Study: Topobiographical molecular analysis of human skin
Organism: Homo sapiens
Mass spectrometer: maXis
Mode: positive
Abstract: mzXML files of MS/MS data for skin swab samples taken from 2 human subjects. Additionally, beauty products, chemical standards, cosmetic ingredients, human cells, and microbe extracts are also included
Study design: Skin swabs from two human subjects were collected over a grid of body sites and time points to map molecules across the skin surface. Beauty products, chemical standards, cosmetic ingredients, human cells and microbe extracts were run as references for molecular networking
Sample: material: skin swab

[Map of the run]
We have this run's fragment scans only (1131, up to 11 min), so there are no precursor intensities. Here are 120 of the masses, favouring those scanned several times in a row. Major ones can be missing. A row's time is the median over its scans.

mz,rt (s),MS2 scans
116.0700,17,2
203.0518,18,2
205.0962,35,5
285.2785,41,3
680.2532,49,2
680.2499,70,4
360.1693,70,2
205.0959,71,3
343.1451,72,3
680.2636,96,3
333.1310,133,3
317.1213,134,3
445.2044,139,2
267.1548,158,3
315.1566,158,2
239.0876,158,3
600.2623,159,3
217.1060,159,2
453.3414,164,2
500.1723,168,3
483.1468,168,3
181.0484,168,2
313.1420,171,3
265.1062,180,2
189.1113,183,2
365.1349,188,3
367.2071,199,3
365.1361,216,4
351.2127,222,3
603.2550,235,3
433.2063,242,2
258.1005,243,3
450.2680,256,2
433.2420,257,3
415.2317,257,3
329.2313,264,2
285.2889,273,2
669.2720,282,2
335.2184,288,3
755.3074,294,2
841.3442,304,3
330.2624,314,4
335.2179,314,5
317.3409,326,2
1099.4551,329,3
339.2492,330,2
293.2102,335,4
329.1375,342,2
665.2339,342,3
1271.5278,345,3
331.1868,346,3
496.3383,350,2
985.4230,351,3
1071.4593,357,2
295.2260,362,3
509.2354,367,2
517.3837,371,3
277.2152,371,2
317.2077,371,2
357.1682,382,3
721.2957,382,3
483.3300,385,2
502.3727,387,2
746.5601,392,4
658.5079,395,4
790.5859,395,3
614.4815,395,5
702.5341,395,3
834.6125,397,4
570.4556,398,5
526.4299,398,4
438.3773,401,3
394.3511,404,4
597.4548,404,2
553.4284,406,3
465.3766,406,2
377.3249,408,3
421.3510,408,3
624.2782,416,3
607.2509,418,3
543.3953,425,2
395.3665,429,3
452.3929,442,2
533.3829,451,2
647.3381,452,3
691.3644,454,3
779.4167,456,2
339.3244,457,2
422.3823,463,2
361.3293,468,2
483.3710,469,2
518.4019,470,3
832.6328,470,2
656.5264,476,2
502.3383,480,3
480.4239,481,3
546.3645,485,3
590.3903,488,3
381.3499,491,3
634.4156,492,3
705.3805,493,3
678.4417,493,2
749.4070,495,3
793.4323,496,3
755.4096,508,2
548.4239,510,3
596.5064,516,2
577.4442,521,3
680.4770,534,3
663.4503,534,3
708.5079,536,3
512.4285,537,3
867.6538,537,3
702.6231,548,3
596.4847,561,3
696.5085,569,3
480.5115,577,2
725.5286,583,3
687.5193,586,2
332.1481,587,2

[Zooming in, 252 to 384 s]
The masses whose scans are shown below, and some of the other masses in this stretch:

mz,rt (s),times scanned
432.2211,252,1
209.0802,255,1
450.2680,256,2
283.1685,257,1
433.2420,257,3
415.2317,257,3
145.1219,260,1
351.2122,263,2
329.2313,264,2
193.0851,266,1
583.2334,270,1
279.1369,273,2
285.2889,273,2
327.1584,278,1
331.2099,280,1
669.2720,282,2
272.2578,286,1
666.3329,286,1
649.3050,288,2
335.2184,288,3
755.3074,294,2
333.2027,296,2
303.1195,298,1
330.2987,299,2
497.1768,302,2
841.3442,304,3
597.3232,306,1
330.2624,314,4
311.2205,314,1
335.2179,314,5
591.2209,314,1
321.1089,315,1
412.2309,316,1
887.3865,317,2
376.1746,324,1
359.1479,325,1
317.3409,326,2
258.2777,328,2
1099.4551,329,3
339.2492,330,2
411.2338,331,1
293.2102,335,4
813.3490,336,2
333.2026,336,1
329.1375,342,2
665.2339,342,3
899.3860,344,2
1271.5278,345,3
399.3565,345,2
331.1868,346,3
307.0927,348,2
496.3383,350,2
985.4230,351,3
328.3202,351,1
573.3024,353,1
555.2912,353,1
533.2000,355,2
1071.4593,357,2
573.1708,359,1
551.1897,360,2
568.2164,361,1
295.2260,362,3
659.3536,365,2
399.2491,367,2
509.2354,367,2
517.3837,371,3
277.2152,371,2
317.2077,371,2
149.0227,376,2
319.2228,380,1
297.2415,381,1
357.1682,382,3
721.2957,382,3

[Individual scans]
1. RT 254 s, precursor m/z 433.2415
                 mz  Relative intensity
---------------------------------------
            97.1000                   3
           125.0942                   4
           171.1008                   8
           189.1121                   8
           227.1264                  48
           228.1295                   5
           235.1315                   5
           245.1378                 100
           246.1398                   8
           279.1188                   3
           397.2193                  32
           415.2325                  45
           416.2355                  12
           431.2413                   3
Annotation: Tentative composition C21H37O9+.
Assigned peaks:
  m/z 171.1008 C9H15O3+
  m/z 189.1121 C9H17O4+
  m/z 227.1264 C12H19O4+
  m/z 235.1315 C14H19O3+
  m/z 245.1378 C12H21O5+
  m/z 397.2193 C21H33O7+ (2 H2O lost)
  m/z 415.2325 C21H35O8+ (H2O lost)

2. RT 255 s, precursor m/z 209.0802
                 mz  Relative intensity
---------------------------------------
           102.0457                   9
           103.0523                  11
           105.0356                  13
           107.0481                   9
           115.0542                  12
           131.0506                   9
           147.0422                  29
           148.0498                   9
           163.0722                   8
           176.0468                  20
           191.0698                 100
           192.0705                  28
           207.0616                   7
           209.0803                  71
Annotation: The ion is C11H13O4+.
Assigned peaks:
  m/z 103.0523 C8H7+
  m/z 107.0481 C7H7O+
  m/z 115.0542 C9H7+ (C2H6O4 lost)
  m/z 147.0422 C9H7O2+ (C2H6O2 lost)
  m/z 191.0698 C11H11O3+ (H2O lost)
  m/z 209.0803 precursor
Candidates for C11H12O4 [M+H]+, with the chance of each:
  7% 6-Methoxymellein, COc1cc(O)c2c(c1)CC(C)OC2=O
  4% 3,4-dihydro-8-hydroxy-7-methoxy-3-methylisocoumarin, COc1ccc2c(c1O)C(=O)OC(C)C2
  3% 3-ethyl-7-hydroxy-6-methoxy-3H-2-benzofuran-1-one, CCC1OC(=O)c2c1ccc(OC)c2O
  3% Dihydroallovisnaginone, COc1cc2c(c(O)c1C(C)=O)CCO2
  83% none of these

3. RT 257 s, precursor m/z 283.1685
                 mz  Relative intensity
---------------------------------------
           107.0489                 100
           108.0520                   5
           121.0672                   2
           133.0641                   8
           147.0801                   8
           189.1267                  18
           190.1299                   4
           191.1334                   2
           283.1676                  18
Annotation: The ion is C19H23O2+.
Assigned peaks:
  m/z 107.0489 C7H7O+
  m/z 133.0641 C9H9O+
  m/z 147.0801 C10H11O+
  m/z 189.1267 C13H17O+ (C6H6O lost)
  m/z 283.1676 precursor
Candidates for C19H24O3 [M+H-H2O]+, with the chance of each:
  10% Centrolobol, Oc1ccc(CCCCC(O)CCc2ccc(O)cc2)cc1
  90% none of these

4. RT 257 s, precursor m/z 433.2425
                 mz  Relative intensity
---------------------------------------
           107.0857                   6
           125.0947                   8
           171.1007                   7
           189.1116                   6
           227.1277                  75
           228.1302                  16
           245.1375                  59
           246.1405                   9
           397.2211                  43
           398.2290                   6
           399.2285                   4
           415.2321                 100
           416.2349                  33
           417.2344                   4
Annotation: Tentative composition C21H37O9+.
Assigned peaks:
  m/z 107.0857 C8H11+
  m/z 125.0947 C8H13O+
  m/z 171.1007 C9H15O3+
  m/z 189.1116 C9H17O4+
  m/z 227.1277 C12H19O4+
  m/z 245.1375 C12H21O5+
  m/z 397.2211 C21H33O7+ (2 H2O lost)
  m/z 415.2321 C21H35O8+ (H2O lost)

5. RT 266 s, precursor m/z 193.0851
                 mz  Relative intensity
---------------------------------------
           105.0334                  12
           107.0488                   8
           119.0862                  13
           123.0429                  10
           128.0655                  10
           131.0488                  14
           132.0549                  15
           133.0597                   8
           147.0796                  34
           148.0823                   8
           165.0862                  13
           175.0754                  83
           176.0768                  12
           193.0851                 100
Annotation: The ion is C11H13O3+.
Assigned peaks:
  m/z 105.0334 C7H5O+ (C4H8O2 lost)
  m/z 107.0488 C7H7O+ (C4H6O2 lost)
  m/z 119.0862 C9H11+ (C2H2O3 lost)
  m/z 123.0429 C7H7O2+ (C4H6O lost)
  m/z 131.0488 C9H7O+ (C2H6O2 lost)
  m/z 147.0796 C10H11O+ (CH2O2 lost)
  m/z 175.0754 C11H11O2+ (H2O lost)
  m/z 193.0851 precursor

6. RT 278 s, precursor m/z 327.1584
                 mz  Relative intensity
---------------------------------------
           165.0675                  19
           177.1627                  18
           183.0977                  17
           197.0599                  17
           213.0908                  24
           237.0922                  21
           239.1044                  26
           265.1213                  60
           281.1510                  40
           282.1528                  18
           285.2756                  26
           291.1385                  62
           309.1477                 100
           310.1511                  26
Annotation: The ion is C20H23O4+.
Assigned peaks:
  m/z 165.0675 C13H9+
  m/z 197.0599 C13H9O2+
  m/z 213.0908 C14H13O2+
  m/z 237.0922 C16H13O2+ (C4H10O2 lost)
  m/z 239.1044 C16H15O2+ (C4H8O2 lost)
  m/z 265.1213 C18H17O2+ (C2H6O2 lost)
  m/z 281.1510 C19H21O2+ (CH2O2 lost)
  m/z 291.1385 C20H19O2+ (2 H2O lost)
  m/z 309.1477 C20H21O3+ (H2O lost)

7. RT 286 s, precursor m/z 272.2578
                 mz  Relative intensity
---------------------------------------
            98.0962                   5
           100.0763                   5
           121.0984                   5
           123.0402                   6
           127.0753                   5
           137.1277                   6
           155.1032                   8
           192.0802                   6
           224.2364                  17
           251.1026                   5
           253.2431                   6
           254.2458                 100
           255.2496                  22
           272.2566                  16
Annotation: The ion is C16H34NO2+.
Assigned peaks:
  m/z 98.0962 C6H12N+
  m/z 100.0763 C5H10NO+
  m/z 127.0753 C7H11O2+
  m/z 224.2364 C15H30N+ (CH4O2 lost)
  m/z 254.2458 C16H32NO+ (H2O lost)
  m/z 272.2566 precursor
Candidates for C16H33NO2 [M+H]+, with the chance of each:
  9% 3-dehydrohexadecasphinganine, CCCCCCCCCCCCCC(=O)C(N)CO
  91% none of these

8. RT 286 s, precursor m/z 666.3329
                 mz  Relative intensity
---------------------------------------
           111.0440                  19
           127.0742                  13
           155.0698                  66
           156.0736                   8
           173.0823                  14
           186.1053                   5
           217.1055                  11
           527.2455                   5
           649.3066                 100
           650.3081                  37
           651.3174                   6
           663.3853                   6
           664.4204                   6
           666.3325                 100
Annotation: C30H52NO15+; most likely C30H48O15 as [M+NH4]+. No structure assigned. Class: Carboxylic acids and derivatives.
Assigned peaks:
  m/z 111.0440 C6H7O2+
  m/z 127.0742 C7H11O2+
  m/z 155.0698 C8H11O3+
  m/z 217.1055 C10H17O5+
  m/z 649.3066 C30H49O15+ (NH3 lost)
  m/z 666.3325 precursor
Candidates for C30H48O15 [M+NH4]+, with the chance of each:
  21% O=C1CCCCC(=O)OCCOCCOC(=O)CCCCC(=O)OCCOCCOC(=O)CCCCC(=O)OCCOCCO1 (in silico)
  79% none of these

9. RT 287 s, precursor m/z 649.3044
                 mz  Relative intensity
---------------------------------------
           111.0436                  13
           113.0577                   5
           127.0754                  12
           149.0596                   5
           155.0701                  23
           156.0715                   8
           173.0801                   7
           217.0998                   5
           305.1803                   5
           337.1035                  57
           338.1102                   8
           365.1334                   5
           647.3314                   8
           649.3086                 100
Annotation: Elutes with scan 8, and together they fit one molecule, C30H48O15, as [M+NH4]+ there and [M+H]+ here. So this ion is probably C30H49O15+.
Assigned peaks:
  m/z 111.0436 C6H7O2+
  m/z 113.0577 C6H9O2+
  m/z 127.0754 C7H11O2+
  m/z 149.0596 C9H9O2+
  m/z 155.0701 C8H11O3+
  m/z 173.0801 C8H13O4+
  m/z 217.0998 C17H13+
  m/z 337.1035 C20H17O5+
  m/z 649.3086 precursor

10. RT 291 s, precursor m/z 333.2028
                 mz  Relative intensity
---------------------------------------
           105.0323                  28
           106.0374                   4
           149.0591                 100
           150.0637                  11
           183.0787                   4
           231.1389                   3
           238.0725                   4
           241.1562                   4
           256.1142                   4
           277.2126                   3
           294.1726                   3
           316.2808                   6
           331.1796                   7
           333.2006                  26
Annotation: The ion is C18H30NaO4+. Another ion of the same compound would help confirm this.
Assigned peaks:
  m/z 149.0591 C9H9O2+
  m/z 333.2006 precursor

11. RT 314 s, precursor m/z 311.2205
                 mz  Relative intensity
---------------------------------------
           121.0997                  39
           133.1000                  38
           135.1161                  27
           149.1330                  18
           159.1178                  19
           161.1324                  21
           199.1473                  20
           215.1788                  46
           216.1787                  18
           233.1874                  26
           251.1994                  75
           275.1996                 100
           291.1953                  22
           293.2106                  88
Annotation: The ion is C18H31O4+.
Assigned peaks:
  m/z 121.0997 C9H13+
  m/z 133.1000 C10H13+
  m/z 135.1161 C10H15+
  m/z 149.1330 C11H17+
  m/z 159.1178 C12H15+
  m/z 161.1324 C12H17+
  m/z 199.1473 C15H19+
  m/z 215.1788 C16H23+
  m/z 233.1874 C16H25O+ (C2H6O3 lost)
  m/z 251.1994 C16H27O2+ (C2H4O2 lost)
  m/z 275.1996 C18H27O2+ (2 H2O lost)
  m/z 293.2106 C18H29O3+ (H2O lost)

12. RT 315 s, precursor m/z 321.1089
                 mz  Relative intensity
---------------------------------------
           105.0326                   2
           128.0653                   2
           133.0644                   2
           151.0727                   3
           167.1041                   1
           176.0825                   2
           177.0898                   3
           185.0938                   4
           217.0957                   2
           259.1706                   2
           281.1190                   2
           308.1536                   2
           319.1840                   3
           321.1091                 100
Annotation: [M+Na]+ of C18H18O4, probably 4-benzoyloxybutyl benzoate, O=C(OCCCCOC(=O)c1ccccc1)c1ccccc1.

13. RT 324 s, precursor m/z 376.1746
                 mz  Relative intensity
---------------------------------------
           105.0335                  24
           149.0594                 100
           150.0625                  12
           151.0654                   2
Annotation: [M+NH4]+ of C20H22O6, probably Triethylene glycol dibenzoate, O=C(OCCOCCOCCOC(=O)c1ccccc1)c1ccccc1. A better scan would help confirm this.
Assigned peaks:
  m/z 105.0335 C7H5O+ benzoyl
  m/z 149.0594 C9H9O2+ (piece *CCOC(=O)c1ccccc1)
Candidates for C20H22O6 [M+NH4]+, with the chance of each:
  80% Triethylene glycol dibenzoate, O=C(OCCOCCOCCOC(=O)c1ccccc1)c1ccccc1
  20% none of these

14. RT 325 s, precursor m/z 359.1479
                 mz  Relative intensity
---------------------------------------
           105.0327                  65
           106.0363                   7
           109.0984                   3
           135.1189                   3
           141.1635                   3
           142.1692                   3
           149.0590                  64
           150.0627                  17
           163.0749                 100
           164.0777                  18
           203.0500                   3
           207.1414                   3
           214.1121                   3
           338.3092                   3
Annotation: Appears at about the same time as scan 13, and the two masses fit one molecule, C20H22O6, as [M+NH4]+ there and [M+H]+ here. That would make the ion C20H23O6+.
Assigned peaks:
  m/z 105.0327 C7H5O+
  m/z 149.0590 C9H9O2+
  m/z 163.0749 C10H11O2+
Candidates for C20H22O6 [M+H]+, with the chance of each:
  22% Triethylene glycol dibenzoate, O=C(OCCOCCOCCOC(=O)c1ccccc1)c1ccccc1
  78% none of these

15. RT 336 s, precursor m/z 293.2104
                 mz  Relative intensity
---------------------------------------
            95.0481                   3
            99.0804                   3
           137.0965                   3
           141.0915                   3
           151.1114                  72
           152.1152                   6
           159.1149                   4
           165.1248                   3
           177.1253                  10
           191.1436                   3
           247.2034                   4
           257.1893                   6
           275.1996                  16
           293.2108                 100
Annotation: The ion is C18H29O3+.
Assigned peaks:
  m/z 95.0481 C6H7O+
  m/z 137.0965 C9H13O+
  m/z 151.1114 C10H15O+
  m/z 159.1149 C12H15+
  m/z 165.1248 C11H17O+
  m/z 177.1253 C12H17O+
  m/z 247.2034 C17H27O+ (CH2O2 lost)
  m/z 257.1893 C18H25O+ (2 H2O lost)
  m/z 275.1996 C18H27O2+ (H2O lost)
  m/z 293.2108 precursor
Candidates for C18H28O3 [M+H]+, with the chance of each:
  12% CCCCCc1ccc(C=CCCCCCCC(=O)O)o1 (in silico)
  88% none of these

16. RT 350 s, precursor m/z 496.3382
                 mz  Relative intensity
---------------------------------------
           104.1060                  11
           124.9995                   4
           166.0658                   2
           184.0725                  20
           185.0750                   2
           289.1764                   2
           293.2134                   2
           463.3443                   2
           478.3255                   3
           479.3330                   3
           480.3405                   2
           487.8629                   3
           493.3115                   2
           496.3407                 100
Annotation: The ion is C24H51NO7P+. Class: Glycerophospholipids.
Assigned peaks:
  m/z 104.1060 C5H14NO+
  m/z 124.9995 C2H6O4P+
  m/z 166.0658 C12H8N+
  m/z 478.3255 C24H49NO6P+ (H2O lost)
  m/z 496.3407 precursor

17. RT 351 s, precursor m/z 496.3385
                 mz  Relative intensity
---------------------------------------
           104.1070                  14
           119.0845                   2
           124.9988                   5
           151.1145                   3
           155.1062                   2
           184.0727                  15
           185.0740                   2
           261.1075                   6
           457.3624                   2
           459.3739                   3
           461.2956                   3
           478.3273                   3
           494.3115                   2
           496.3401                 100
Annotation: The ion is C24H51NO7P+.
Assigned peaks:
  m/z 104.1070 C5H14NO+
  m/z 119.0845 C9H11+
  m/z 124.9988 C2H6O4P+
  m/z 155.1062 C9H15O2+
  m/z 461.2956 C24H46O6P+ (H2O + NH3 lost)
  m/z 478.3273 C24H49NO6P+ (H2O lost)
  m/z 496.3401 precursor

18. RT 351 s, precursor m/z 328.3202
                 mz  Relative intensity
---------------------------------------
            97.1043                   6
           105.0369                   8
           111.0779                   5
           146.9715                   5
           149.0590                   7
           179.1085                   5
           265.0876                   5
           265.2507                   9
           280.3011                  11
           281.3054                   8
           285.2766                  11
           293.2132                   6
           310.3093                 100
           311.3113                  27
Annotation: The ion is C20H42NO2+.
Assigned peaks:
  m/z 111.0779 C7H11O+
  m/z 265.2507 C18H33O+
  m/z 280.3011 C19H38N+ (CH4O2 lost)
  m/z 285.2766 C18H37O2+ (C2H5N lost)
  m/z 310.3093 C20H40NO+ (H2O lost)

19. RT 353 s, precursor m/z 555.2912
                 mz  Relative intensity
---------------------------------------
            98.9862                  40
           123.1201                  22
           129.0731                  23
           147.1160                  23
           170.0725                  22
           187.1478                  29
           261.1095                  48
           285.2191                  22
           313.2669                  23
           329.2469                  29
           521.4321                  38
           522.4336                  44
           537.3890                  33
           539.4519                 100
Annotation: Tentative composition C25H48O11P+. Another ion of the same compound would help confirm this. Much of the strong signal is not assigned to this ion.

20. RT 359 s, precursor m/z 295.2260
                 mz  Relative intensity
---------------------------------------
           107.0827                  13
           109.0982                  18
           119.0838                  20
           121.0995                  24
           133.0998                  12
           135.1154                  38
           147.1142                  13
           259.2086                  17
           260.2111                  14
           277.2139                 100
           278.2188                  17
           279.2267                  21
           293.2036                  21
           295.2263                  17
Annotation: The ion is C18H31O3+.
Assigned peaks:
  m/z 119.0838 C9H11+
  m/z 121.0995 C9H13+
  m/z 133.0998 C10H13+
  m/z 135.1154 C10H15+
  m/z 147.1142 C11H15+
  m/z 277.2139 C18H29O2+ (H2O lost)
  m/z 295.2263 precursor

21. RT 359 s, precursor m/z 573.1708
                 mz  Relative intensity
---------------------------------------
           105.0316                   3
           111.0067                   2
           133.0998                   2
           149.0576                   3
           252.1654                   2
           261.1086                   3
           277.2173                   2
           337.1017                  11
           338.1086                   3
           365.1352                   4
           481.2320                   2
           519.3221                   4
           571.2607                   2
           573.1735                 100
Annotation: C30H30NaO10+; most likely C30H30O10 as [M+Na]+. No structure assigned. Class: Benzene and substituted derivatives. Another ion of the same compound would help confirm this.
Assigned peaks:
  m/z 111.0067 C5H3O3+
  m/z 573.1735 precursor

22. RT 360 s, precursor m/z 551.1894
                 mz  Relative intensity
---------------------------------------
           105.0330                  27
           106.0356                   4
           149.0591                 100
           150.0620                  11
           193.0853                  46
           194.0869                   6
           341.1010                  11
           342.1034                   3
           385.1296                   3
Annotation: Comes out with scan 21, and together they fit one molecule, C30H30O10, as [M+Na]+ there and [M+H]+ here. That would make the ion C30H31O10+.
Assigned peaks:
  m/z 105.0330 C7H5O+
  m/z 149.0591 C9H9O2+
  m/z 193.0853 C11H13O3+
  m/z 341.1010 C19H17O6+
Candidates for C30H30O10 [M+H]+, with the chance of each:
  22% O=C(OCCOCCOC(=O)c1ccccc1C(=O)OCCOCCOC(=O)c1ccccc1)c1ccccc1 (in silico)
  78% none of these

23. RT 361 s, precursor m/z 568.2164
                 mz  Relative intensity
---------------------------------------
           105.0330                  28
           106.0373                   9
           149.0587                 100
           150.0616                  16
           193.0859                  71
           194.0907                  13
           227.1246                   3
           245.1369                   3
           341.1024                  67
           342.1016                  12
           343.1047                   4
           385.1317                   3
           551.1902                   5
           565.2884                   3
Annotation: Elutes with scan 21, and together they fit one molecule, C30H30O10, as [M+Na]+ there and [M+NH4]+ here. So this ion is probably C30H34NO10+.
Assigned peaks:
  m/z 105.0330 C7H5O+
  m/z 149.0587 C9H9O2+
  m/z 193.0859 C11H13O3+
  m/z 551.1902 C30H31O10+ (NH3 lost)

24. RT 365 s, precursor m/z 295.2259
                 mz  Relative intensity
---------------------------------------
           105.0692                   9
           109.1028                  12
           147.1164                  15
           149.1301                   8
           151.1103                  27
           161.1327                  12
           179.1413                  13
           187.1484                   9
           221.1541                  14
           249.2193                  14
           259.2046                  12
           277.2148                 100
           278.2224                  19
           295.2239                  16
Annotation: The ion is C18H31O3+.
Assigned peaks:
  m/z 105.0692 C8H9+
  m/z 147.1164 C11H15+
  m/z 149.1301 C11H17+
  m/z 151.1103 C10H15O+
  m/z 161.1327 C12H17+
  m/z 179.1413 C12H19O+
  m/z 221.1541 C14H21O2+ (C4H10O lost)
  m/z 249.2193 C17H29O+ (CH2O2 lost)
  m/z 259.2046 C18H27O+ (2 H2O lost)
  m/z 277.2148 C18H29O2+ (H2O lost)
  m/z 295.2239 precursor

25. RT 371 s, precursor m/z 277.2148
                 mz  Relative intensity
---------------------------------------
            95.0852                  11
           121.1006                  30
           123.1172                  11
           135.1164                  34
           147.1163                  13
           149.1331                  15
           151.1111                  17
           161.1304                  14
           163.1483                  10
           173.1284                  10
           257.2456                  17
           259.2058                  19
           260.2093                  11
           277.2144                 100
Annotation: The ion is C18H29O2+.
Assigned peaks:
  m/z 95.0852 C7H11+
  m/z 121.1006 C9H13+
  m/z 123.1172 C9H15+
  m/z 135.1164 C10H15+
  m/z 147.1163 C11H15+
  m/z 149.1331 C11H17+
  m/z 151.1111 C10H15O+
  m/z 161.1304 C12H17+
  m/z 163.1483 C12H19+
  m/z 259.2058 C18H27O+ (H2O lost)
  m/z 277.2144 precursor

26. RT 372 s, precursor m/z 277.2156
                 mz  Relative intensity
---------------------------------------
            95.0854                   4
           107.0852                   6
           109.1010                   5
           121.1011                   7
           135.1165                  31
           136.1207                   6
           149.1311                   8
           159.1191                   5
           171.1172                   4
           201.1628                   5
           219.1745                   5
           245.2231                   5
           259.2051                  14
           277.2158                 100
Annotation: The ion is C18H29O2+.
Assigned peaks:
  m/z 95.0854 C7H11+
  m/z 107.0852 C8H11+
  m/z 109.1010 C8H13+
  m/z 121.1011 C9H13+
  m/z 135.1165 C10H15+
  m/z 149.1311 C11H17+
  m/z 201.1628 C15H21+ (C3H8O2 lost)
  m/z 219.1745 C15H23O+ (C3H6O lost)
  m/z 259.2051 C18H27O+ (H2O lost)
  m/z 277.2158 precursor

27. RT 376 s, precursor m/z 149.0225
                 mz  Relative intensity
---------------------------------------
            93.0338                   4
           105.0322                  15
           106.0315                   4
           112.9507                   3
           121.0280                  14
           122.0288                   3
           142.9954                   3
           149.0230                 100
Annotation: The ion is C8H5O3+.
Assigned peaks:
  m/z 93.0338 C6H5O+ (C2O2 lost)
  m/z 105.0322 C7H5O+ (CO2 lost)
  m/z 121.0280 C7H5O2+ (CO lost)
  m/z 149.0230 precursor

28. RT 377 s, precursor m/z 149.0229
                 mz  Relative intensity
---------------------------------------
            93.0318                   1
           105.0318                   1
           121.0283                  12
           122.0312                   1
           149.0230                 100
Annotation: The ion is C8H5O3+.
Assigned peaks:
  m/z 93.0318 C6H5O+ (C2O2 lost)
  m/z 105.0318 C7H5O+ (CO2 lost)
  m/z 121.0283 C7H5O2+ (CO lost)
  m/z 149.0230 precursor

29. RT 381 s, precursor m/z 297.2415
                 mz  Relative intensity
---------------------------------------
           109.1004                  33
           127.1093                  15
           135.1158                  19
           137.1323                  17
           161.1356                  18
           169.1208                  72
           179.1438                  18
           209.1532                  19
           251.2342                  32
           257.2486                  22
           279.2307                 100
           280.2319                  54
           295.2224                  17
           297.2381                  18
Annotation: The ion is C18H33O3+.
Assigned peaks:
  m/z 109.1004 C8H13+
  m/z 127.1093 C8H15O+
  m/z 135.1158 C10H15+
  m/z 137.1323 C10H17+
  m/z 169.1208 C10H17O2+
  m/z 179.1438 C12H19O+
  m/z 209.1532 C13H21O2+ (C5H12O lost)
  m/z 251.2342 C17H31O+ (CH2O2 lost)
  m/z 279.2307 C18H31O2+ (H2O lost)
  m/z 297.2381 precursor

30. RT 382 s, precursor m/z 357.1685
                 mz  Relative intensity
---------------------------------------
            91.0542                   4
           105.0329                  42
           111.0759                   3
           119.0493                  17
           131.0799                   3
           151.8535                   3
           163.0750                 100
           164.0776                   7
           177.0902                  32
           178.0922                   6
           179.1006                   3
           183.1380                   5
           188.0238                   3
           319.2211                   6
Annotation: C21H25O5+; most likely C21H24O5 as [M+H]+. No structure assigned. Class: Benzene and substituted derivatives.
Assigned peaks:
  m/z 105.0329 C7H5O+
  m/z 119.0493 C8H7O+
  m/z 163.0750 C10H11O2+
  m/z 177.0902 C11H13O2+
  m/z 183.1380 C11H19O2+

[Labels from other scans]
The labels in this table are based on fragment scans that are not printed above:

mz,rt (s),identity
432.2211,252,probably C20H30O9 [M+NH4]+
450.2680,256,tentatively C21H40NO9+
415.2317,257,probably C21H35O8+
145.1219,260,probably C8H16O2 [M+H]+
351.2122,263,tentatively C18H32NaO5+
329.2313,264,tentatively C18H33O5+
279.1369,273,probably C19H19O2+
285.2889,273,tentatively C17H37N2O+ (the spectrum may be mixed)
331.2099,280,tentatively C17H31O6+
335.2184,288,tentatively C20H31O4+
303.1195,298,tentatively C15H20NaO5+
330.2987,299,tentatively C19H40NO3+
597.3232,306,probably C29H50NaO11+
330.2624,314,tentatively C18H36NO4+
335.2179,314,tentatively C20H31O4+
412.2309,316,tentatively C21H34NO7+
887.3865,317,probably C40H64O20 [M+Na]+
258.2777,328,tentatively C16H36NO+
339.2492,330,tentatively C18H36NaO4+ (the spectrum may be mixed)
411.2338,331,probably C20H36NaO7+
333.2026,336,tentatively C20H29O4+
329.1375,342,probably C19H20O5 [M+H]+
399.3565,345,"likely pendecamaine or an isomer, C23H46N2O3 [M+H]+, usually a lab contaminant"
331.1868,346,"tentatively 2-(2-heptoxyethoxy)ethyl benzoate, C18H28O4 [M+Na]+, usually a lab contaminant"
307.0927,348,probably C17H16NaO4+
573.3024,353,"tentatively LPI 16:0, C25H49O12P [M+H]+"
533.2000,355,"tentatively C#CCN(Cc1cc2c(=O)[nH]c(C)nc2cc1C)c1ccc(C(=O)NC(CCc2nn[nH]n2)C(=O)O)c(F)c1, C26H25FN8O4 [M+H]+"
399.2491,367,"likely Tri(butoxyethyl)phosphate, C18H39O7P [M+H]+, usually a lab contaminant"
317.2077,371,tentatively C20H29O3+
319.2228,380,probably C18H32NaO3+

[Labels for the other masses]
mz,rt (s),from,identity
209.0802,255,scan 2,C11H13O4+
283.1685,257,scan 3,C19H23O2+
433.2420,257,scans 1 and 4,tentatively C21H37O9+
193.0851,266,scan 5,C11H13O3+
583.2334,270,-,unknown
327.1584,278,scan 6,C20H23O4+
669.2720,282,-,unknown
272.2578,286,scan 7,C16H34NO2+
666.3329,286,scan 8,probably C30H48O15 [M+NH4]+
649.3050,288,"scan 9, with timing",probably [M+H]+ of the molecule that gives 666.3329 (C30H48O15)
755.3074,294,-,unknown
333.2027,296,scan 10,probably C18H30NaO4+
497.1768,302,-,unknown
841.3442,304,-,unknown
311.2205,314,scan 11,C18H31O4+
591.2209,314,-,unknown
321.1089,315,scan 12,"likely 4-benzoyloxybutyl benzoate, C18H18O4 [M+Na]+"
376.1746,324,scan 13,"likely Triethylene glycol dibenzoate, C20H22O6 [M+NH4]+, usually a lab contaminant"
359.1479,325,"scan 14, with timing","probably [M+H]+ of the molecule that gives 376.1746 (likely Triethylene glycol dibenzoate), usually a lab contaminant"
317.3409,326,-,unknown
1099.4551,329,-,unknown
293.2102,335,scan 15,C18H29O3+
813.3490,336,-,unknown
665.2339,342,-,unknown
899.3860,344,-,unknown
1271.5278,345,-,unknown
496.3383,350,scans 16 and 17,C24H51NO7P+
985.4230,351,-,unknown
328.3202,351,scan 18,C20H42NO2+
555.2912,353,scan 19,tentatively C25H48O11P+ (the spectrum may be mixed)
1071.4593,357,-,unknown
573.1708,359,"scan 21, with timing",probably [M+Na]+ of the molecule that gives 551.1897 (C30H30O10)
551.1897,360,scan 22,probably C30H30O10 [M+H]+
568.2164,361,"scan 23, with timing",probably [M+NH4]+ of the molecule that gives 551.1897 (C30H30O10)
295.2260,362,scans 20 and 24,C18H31O3+
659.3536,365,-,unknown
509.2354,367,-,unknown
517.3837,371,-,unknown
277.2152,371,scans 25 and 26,C18H29O2+
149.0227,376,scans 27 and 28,C8H5O3+
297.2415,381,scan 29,C18H33O3+
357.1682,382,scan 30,probably C21H24O5 [M+H]+
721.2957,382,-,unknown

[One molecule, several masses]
- At 286 s, 2 masses probably come from one molecule, C30H48O15: 666.3329 [M+NH4]+ and 649.3050 [M+H]+.
- At 324 s, 2 masses probably come from one molecule, likely Triethylene glycol dibenzoate (C20H22O6), usually a lab contaminant: 376.1746 [M+NH4]+ and 359.1479 [M+H]+.
- At 360 s, 3 masses probably come from one molecule, C30H30O10: 551.1897 [M+H]+, 573.1708 [M+Na]+ and 568.2164 [M+NH4]+.